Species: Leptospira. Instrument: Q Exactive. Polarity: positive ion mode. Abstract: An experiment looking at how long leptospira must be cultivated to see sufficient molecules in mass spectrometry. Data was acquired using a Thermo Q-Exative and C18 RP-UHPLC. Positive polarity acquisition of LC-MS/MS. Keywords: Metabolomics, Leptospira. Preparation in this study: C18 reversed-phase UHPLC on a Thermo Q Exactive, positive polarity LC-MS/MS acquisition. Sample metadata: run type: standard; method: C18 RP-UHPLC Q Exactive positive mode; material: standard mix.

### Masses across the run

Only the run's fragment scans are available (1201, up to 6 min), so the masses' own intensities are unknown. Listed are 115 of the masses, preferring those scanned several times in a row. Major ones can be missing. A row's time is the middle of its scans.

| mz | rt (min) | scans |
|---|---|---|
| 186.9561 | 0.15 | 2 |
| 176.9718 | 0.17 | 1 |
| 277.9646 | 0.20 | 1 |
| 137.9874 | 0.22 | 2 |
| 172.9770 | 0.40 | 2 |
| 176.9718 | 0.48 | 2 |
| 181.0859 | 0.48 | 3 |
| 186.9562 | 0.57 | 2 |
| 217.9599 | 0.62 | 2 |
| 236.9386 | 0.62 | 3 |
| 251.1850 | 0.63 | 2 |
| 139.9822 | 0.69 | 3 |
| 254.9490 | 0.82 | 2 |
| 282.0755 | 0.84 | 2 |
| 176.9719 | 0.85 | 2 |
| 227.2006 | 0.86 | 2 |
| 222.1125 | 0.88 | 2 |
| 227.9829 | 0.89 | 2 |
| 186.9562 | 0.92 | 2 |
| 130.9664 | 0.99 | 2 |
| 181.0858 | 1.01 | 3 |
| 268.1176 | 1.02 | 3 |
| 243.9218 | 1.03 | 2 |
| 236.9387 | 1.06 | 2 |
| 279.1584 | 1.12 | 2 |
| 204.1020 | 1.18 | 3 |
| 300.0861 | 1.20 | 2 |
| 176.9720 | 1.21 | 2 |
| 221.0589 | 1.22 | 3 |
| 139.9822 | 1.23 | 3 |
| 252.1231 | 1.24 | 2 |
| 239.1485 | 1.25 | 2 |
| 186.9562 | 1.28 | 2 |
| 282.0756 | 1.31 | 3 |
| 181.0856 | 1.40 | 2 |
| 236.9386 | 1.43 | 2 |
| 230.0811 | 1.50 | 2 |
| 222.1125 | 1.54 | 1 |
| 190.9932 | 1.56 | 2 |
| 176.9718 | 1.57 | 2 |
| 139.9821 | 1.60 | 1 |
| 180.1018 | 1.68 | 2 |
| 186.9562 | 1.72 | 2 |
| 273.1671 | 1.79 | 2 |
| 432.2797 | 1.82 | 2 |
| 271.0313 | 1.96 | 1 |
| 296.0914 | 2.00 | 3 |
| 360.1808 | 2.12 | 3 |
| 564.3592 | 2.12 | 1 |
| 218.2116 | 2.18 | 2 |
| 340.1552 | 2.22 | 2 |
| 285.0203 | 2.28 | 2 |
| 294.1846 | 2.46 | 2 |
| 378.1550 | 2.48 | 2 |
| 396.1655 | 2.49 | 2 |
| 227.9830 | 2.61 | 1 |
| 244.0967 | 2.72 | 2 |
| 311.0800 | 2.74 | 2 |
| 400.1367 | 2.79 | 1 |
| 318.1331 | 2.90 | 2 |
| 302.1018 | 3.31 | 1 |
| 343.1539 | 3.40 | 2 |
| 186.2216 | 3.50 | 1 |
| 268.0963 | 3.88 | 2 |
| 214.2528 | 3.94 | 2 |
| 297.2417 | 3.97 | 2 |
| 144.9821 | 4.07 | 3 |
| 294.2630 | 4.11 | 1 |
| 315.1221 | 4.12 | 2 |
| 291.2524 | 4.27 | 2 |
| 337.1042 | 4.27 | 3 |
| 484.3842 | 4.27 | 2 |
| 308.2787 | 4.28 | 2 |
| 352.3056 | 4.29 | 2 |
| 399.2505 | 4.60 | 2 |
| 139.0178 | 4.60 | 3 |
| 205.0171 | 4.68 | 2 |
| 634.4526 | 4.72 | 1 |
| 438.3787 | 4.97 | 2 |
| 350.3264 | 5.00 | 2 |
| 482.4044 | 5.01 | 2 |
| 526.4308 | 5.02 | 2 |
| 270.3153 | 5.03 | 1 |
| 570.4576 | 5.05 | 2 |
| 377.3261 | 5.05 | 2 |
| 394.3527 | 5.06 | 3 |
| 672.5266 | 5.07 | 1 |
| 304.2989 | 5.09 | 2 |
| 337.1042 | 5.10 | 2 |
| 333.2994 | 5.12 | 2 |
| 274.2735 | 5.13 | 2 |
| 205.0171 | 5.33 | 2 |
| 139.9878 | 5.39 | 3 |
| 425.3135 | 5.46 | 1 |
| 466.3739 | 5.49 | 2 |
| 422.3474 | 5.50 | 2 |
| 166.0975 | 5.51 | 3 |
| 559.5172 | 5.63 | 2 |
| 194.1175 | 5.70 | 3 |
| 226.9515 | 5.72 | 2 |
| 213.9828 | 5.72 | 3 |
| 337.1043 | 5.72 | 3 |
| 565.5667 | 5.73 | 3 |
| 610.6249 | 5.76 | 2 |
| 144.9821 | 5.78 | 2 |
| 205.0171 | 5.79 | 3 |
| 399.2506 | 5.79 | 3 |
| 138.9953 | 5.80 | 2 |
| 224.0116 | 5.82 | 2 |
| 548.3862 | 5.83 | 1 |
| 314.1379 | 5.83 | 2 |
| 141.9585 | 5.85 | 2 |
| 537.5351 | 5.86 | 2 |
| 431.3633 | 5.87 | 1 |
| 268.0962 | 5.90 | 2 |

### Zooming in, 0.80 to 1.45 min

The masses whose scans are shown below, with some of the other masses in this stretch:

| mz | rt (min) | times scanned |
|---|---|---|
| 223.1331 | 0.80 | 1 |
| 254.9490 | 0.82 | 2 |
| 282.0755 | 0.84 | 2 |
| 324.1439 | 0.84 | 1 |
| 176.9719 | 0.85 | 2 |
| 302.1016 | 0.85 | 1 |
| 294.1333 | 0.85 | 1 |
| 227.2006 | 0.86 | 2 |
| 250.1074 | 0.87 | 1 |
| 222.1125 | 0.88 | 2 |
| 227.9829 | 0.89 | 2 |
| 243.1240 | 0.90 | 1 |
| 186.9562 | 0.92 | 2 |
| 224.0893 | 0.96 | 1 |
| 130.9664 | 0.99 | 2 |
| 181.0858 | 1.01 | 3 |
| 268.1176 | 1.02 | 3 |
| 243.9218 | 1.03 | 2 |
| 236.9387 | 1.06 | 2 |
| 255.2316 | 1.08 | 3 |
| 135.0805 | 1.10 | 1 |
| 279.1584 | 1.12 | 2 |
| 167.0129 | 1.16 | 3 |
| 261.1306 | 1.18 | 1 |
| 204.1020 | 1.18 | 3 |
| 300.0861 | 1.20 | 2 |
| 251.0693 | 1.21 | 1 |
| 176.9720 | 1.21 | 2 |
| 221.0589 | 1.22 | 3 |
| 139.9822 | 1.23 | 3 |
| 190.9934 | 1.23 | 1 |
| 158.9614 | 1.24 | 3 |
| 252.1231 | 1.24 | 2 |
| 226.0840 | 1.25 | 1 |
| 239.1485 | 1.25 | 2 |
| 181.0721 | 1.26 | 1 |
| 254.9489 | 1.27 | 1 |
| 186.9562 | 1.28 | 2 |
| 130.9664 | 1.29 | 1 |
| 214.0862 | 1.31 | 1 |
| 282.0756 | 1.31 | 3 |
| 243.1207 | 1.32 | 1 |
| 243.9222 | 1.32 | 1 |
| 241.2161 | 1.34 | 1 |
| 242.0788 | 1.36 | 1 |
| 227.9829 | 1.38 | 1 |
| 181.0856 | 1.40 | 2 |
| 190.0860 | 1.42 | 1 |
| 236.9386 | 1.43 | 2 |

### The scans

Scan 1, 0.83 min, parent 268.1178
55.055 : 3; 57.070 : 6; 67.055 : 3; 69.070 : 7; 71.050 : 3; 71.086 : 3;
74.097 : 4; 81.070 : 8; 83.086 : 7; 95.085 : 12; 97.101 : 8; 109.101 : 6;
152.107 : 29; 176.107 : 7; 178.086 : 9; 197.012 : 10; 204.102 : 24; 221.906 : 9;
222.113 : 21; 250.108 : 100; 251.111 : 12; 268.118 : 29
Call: Assigned ions: 250.108 C13H16NO4+, 222.113 C12H16NO3+, 204.102 C12H14NO2+, 178.086 C10H12NO2+, 152.107 C9H14NO+, 95.085 C7H11+. Ion C13H18NO5+, likely [M+H]+ of C13H17NO5; structure open. Estimated probability 0.91.

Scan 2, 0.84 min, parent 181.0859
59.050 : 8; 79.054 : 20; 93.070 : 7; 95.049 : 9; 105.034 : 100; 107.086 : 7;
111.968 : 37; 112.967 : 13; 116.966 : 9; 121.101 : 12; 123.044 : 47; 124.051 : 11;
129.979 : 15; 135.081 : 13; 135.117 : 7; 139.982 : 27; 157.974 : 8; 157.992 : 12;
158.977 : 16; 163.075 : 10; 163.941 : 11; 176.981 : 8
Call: Ion C10H13O3+, likely [M+H]+ of C10H12O3; structure open. Estimated probability 0.99.

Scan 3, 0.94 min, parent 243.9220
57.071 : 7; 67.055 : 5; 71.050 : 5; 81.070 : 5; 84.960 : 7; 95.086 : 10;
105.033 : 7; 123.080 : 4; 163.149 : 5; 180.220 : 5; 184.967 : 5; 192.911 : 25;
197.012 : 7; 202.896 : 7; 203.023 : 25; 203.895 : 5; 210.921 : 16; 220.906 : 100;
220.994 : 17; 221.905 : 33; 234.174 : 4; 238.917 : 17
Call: Unassigned.

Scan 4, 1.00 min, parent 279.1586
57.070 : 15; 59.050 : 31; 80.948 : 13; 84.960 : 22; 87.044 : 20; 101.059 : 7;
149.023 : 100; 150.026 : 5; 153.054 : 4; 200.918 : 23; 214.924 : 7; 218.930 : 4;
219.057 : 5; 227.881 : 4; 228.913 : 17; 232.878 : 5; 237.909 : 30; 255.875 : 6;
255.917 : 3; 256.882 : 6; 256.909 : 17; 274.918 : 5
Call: Fragments: 149.023 C8H5O3+, 87.044 C4H7O2+, 59.050 C3H7O+. Ion C16H23O4+, likely [M+H]+ of C16H22O4; structure open. Estimated probability 0.82. Class: Benzene and substituted derivatives.
Ranked candidates for C16H22O4 [M+H]+:
- O=C1CCC2(CC1)OOC1(O2)C2CC3CC(C2)CC1C3 0.12
- other 0.88

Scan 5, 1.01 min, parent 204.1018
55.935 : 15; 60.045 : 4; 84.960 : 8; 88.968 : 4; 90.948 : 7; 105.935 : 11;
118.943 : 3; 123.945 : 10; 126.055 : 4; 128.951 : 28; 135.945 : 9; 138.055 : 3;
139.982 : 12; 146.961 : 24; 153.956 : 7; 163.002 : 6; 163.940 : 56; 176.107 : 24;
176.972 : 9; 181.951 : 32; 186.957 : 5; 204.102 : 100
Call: Reads as inorganic or metal-containing ion. Estimated probability 0.80.

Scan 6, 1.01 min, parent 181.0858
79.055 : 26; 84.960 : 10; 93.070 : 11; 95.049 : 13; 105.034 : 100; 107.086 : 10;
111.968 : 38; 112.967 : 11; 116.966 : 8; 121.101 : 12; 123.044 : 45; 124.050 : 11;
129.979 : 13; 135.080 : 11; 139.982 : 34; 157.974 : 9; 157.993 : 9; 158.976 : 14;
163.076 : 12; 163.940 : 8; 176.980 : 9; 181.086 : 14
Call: Ion C10H13O3+, likely [M+H]+ of C10H12O3; structure open. Estimated probability 0.99. Class: Benzene and substituted derivatives.

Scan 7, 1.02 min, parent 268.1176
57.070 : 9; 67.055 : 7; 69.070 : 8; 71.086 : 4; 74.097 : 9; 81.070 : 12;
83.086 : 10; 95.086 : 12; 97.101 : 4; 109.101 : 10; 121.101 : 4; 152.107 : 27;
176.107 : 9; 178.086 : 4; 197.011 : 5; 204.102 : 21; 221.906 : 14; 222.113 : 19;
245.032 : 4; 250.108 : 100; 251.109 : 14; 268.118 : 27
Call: Fragment formulas: 250.108 C13H16NO4+, 152.107 C9H14NO+. Ion C13H18NO5+, likely [M+H]+ of C13H17NO5; structure open. Estimated probability 0.89.

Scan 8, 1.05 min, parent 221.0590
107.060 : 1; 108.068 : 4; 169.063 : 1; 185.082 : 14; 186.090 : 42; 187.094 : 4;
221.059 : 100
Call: Ion C10H10ClN4+, likely [M+H]+ of C10H9ClN4; structure open. Estimated probability 0.98.
Ranked candidates for C10H9ClN4 [M+H]+:
- 4-N-(6-chloropyridazin-3-yl)benzene-1,4-diamine, Nc1ccc(Nc2ccc(Cl)nn2)cc1 0.15
- 4-N-(5-chloropyrimidin-2-yl)benzene-1,4-diamine, Nc1ccc(Nc2ncc(Cl)cn2)cc1 0.04
- Nc1ccc(Nc2nccc(Cl)n2)cc1 (in silico) 0.03
- other 0.78

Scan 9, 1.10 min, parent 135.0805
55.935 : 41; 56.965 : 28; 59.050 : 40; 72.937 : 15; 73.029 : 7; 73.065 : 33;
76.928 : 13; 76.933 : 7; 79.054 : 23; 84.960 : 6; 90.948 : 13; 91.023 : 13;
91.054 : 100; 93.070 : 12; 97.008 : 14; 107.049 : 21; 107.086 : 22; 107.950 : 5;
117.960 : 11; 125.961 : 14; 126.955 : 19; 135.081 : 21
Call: Fragments: 107.086 C8H11+, 107.049 C7H7O+, 93.070 C7H9+, 91.054 C7H7+, 79.054 C6H7+, 59.050 C3H7O+. The ion is C9H11O+. Estimated probability 1.00.

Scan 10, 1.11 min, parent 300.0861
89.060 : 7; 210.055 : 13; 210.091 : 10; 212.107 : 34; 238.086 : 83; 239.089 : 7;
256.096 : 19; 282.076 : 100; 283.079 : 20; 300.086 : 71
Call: Fragment formulas: 282.076 C16H12NO4+, 238.086 C15H12NO2+, 212.107 C14H14NO+. Ion C16H14NO5+, likely [M+H]+ of C16H13NO5; structure open. Estimated probability 0.91.

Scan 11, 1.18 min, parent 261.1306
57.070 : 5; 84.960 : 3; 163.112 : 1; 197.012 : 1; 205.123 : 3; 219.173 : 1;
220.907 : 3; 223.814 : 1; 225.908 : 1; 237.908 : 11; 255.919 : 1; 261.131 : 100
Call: The ion is C10H22NaO6+. Another ion of the same compound would help confirm this.

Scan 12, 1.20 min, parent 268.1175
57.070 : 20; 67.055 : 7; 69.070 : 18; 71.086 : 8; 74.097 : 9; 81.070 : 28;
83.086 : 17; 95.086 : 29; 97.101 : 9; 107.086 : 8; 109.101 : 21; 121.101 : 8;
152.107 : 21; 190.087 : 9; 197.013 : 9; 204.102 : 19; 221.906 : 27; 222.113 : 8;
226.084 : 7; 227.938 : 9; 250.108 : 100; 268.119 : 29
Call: Ion C13H18NO5+, likely [M+H]+ of C13H17NO5; structure open. Estimated probability 0.72.

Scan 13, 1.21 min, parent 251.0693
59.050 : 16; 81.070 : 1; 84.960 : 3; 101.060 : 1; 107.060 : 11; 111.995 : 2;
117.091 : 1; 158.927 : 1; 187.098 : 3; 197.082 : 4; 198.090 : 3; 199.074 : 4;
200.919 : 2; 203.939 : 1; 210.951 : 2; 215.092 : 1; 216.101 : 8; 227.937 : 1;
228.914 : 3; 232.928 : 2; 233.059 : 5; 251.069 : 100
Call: Tentative formulas, best first: C11H12ClN4O+ 0.55. The first would be C11H11ClN4O as [M+H]+. Assuming C11H12ClN4O+: fragment formulas: 233.059 C11H10ClN4+, 197.082 C11H9N4+, 107.060 C6H7N2+, 59.050 C3H7O+. Losses from the precursor: H2O to 233.059.

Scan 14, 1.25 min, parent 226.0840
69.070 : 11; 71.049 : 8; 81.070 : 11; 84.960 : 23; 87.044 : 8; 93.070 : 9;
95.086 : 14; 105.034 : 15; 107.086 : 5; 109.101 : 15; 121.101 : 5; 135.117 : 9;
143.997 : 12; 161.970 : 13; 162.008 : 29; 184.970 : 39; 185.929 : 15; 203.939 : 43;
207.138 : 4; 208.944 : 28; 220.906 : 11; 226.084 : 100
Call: Fragments with one fitting formula: 95.086 C7H11+, 93.070 C7H9+, 87.044 C4H7O2+, 81.070 C6H9+, 69.070 C5H9+.

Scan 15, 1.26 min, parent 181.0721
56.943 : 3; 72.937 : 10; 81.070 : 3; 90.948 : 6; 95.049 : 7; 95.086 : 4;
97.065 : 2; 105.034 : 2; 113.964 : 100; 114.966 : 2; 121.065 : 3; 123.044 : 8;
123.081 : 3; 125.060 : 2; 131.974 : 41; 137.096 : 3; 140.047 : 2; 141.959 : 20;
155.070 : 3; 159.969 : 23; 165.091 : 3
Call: Ion formula probably C7H9N4O2+. This spectrum alone may not be enough to confirm it. Some main peaks are unassigned, so the spectrum may be mixed.

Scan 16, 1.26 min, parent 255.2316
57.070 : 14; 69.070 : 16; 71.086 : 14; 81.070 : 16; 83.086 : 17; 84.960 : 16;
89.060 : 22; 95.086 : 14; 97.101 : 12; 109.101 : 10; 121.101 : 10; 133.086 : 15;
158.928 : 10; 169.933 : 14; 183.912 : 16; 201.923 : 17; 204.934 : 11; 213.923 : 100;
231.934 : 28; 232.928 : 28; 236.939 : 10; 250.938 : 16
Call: Fragments with one fitting formula: 89.060 C4H9O2+, 83.086 C6H11+, 81.070 C6H9+, 69.070 C5H9+, 57.070 C4H9+.

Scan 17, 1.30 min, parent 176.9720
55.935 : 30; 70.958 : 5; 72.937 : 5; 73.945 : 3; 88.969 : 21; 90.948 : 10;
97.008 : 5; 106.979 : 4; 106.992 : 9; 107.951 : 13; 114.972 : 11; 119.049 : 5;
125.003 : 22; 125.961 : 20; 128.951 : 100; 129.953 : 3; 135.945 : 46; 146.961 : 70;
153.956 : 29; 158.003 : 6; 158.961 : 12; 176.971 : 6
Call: Reads as inorganic or metal-containing ion. Estimated probability 0.80.

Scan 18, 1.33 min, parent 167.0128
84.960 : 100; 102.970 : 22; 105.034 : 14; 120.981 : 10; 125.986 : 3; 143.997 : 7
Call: Reads as inorganic or metal-containing ion. Estimated probability 0.80.

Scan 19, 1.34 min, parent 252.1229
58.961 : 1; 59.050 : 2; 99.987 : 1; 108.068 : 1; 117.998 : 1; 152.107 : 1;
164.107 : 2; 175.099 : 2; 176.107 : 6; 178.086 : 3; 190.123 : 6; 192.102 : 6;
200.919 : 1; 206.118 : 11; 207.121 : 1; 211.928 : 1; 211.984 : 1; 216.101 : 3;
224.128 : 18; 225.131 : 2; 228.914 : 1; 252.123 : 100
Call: Assigned product ions: 224.128 C12H18NO3+, 206.118 C12H16NO2+. Ion C13H18NO4+, likely [M+H]+ of C13H17NO4; structure open. Estimated probability 0.87.

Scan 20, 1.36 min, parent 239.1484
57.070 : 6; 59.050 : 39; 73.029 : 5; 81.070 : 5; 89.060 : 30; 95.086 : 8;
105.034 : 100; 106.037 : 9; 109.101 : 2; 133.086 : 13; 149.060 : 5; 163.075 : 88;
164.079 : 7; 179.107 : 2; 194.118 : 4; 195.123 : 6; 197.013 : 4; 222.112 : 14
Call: Peaks explained: 105.034 C7H5O+, 59.050 C3H7O+. Tentatively pentaethylene glycol, OCCOCCOCCOCCOCCO (C10H22O6, [M+H]+). Estimated probability 0.52.
Ranked candidates for C10H22O6 [M+H]+:
- pentaethylene glycol, OCCOCCOCCOCCOCCO 0.52
- other 0.48

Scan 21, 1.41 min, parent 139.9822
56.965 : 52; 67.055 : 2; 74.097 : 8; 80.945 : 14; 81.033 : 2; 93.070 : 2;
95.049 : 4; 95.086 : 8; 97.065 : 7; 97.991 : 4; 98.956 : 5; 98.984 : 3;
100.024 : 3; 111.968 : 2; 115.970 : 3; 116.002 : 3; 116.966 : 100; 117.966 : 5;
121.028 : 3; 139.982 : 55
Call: Reads as inorganic or metal-containing ion. Estimated probability 0.80.

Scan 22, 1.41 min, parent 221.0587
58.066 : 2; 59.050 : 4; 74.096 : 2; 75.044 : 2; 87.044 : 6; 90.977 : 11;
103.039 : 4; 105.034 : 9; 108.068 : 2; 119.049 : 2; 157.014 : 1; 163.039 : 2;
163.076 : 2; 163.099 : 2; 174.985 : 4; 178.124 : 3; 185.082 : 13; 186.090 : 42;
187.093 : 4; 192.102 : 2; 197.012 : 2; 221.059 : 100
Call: Ion formula probably C10H10ClN4+. This spectrum alone may not be enough to confirm it. Estimated probability 0.82.
Ranked candidates for C10H9ClN4 [M+H]+:
- 4-N-(5-chloropyrimidin-2-yl)benzene-1,4-diamine, Nc1ccc(Nc2ncc(Cl)cn2)cc1 0.19
- Nc1ccc(Nc2nccc(Cl)n2)cc1 (in silico) 0.08
- other 0.73

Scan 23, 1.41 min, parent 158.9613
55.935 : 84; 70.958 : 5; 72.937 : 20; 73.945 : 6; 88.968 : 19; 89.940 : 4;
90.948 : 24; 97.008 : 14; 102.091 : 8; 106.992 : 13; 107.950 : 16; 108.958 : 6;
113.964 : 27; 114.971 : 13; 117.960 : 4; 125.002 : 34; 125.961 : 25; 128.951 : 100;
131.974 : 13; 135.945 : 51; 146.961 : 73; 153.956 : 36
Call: Reads as salt cluster ion. Estimated probability 0.80.

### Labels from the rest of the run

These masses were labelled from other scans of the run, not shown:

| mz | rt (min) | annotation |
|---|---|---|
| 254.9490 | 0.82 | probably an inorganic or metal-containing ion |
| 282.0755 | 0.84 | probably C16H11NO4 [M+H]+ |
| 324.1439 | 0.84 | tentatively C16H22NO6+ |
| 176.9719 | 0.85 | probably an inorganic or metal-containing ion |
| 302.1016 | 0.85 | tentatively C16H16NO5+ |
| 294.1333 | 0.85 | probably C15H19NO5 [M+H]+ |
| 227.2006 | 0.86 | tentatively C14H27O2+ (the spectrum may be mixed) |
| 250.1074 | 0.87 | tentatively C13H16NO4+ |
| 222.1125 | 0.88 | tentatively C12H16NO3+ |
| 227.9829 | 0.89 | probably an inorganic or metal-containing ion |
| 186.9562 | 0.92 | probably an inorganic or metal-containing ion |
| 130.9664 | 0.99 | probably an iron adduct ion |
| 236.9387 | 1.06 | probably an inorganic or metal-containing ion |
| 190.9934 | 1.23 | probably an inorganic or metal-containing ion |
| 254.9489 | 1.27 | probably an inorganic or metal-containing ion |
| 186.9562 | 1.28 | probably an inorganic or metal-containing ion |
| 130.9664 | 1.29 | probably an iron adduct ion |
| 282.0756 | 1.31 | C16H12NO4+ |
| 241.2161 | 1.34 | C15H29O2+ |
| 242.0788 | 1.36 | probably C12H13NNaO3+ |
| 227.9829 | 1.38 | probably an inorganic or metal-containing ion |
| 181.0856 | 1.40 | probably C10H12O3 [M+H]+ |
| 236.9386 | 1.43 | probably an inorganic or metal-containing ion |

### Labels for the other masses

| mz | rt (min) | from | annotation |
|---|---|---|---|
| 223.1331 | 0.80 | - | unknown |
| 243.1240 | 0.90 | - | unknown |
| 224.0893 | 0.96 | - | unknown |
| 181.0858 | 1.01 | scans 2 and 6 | probably C10H12O3 [M+H]+ |
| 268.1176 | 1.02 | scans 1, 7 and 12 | probably C13H17NO5 [M+H]+ |
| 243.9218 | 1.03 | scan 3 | unknown |
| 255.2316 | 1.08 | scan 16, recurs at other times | unknown (perhaps background, or a peak's tail) |
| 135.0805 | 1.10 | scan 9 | C9H11O+ |
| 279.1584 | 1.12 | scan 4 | probably C16H22O4 [M+H]+ |
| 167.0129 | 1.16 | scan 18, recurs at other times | probably an inorganic or metal-containing ion (perhaps background, or a peak's tail) |
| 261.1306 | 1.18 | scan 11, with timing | probably [M+Na]+ of the molecule that gives 239.1485 (tentatively pentaethylene glycol), usually a lab contaminant |
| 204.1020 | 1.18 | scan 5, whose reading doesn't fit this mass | unknown |
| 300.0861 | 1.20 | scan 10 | probably C16H13NO5 [M+H]+ |
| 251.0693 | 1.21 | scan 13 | unknown |
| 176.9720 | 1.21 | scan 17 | probably an inorganic or metal-containing ion |
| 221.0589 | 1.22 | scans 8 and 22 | probably C10H9ClN4 [M+H]+ |
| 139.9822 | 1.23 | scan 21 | probably an inorganic or metal-containing ion |
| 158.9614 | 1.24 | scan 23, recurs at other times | probably a salt cluster ion (perhaps background, or a peak's tail) |
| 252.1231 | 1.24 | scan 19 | probably C13H17NO4 [M+H]+ |
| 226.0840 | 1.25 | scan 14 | unknown |
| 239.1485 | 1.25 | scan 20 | tentatively pentaethylene glycol, C10H22O6 [M+H]+, usually a lab contaminant |
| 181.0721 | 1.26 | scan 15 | tentatively C7H9N4O2+ (the spectrum may be mixed) |
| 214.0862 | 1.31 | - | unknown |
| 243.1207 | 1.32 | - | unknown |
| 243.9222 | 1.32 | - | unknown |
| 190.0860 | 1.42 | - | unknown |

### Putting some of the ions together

- At 1.25 min, 2 masses probably come from one molecule, tentatively pentaethylene glycol (C10H22O6), usually a lab contaminant: 239.1485 [M+H]+ and 261.1306 [M+Na]+.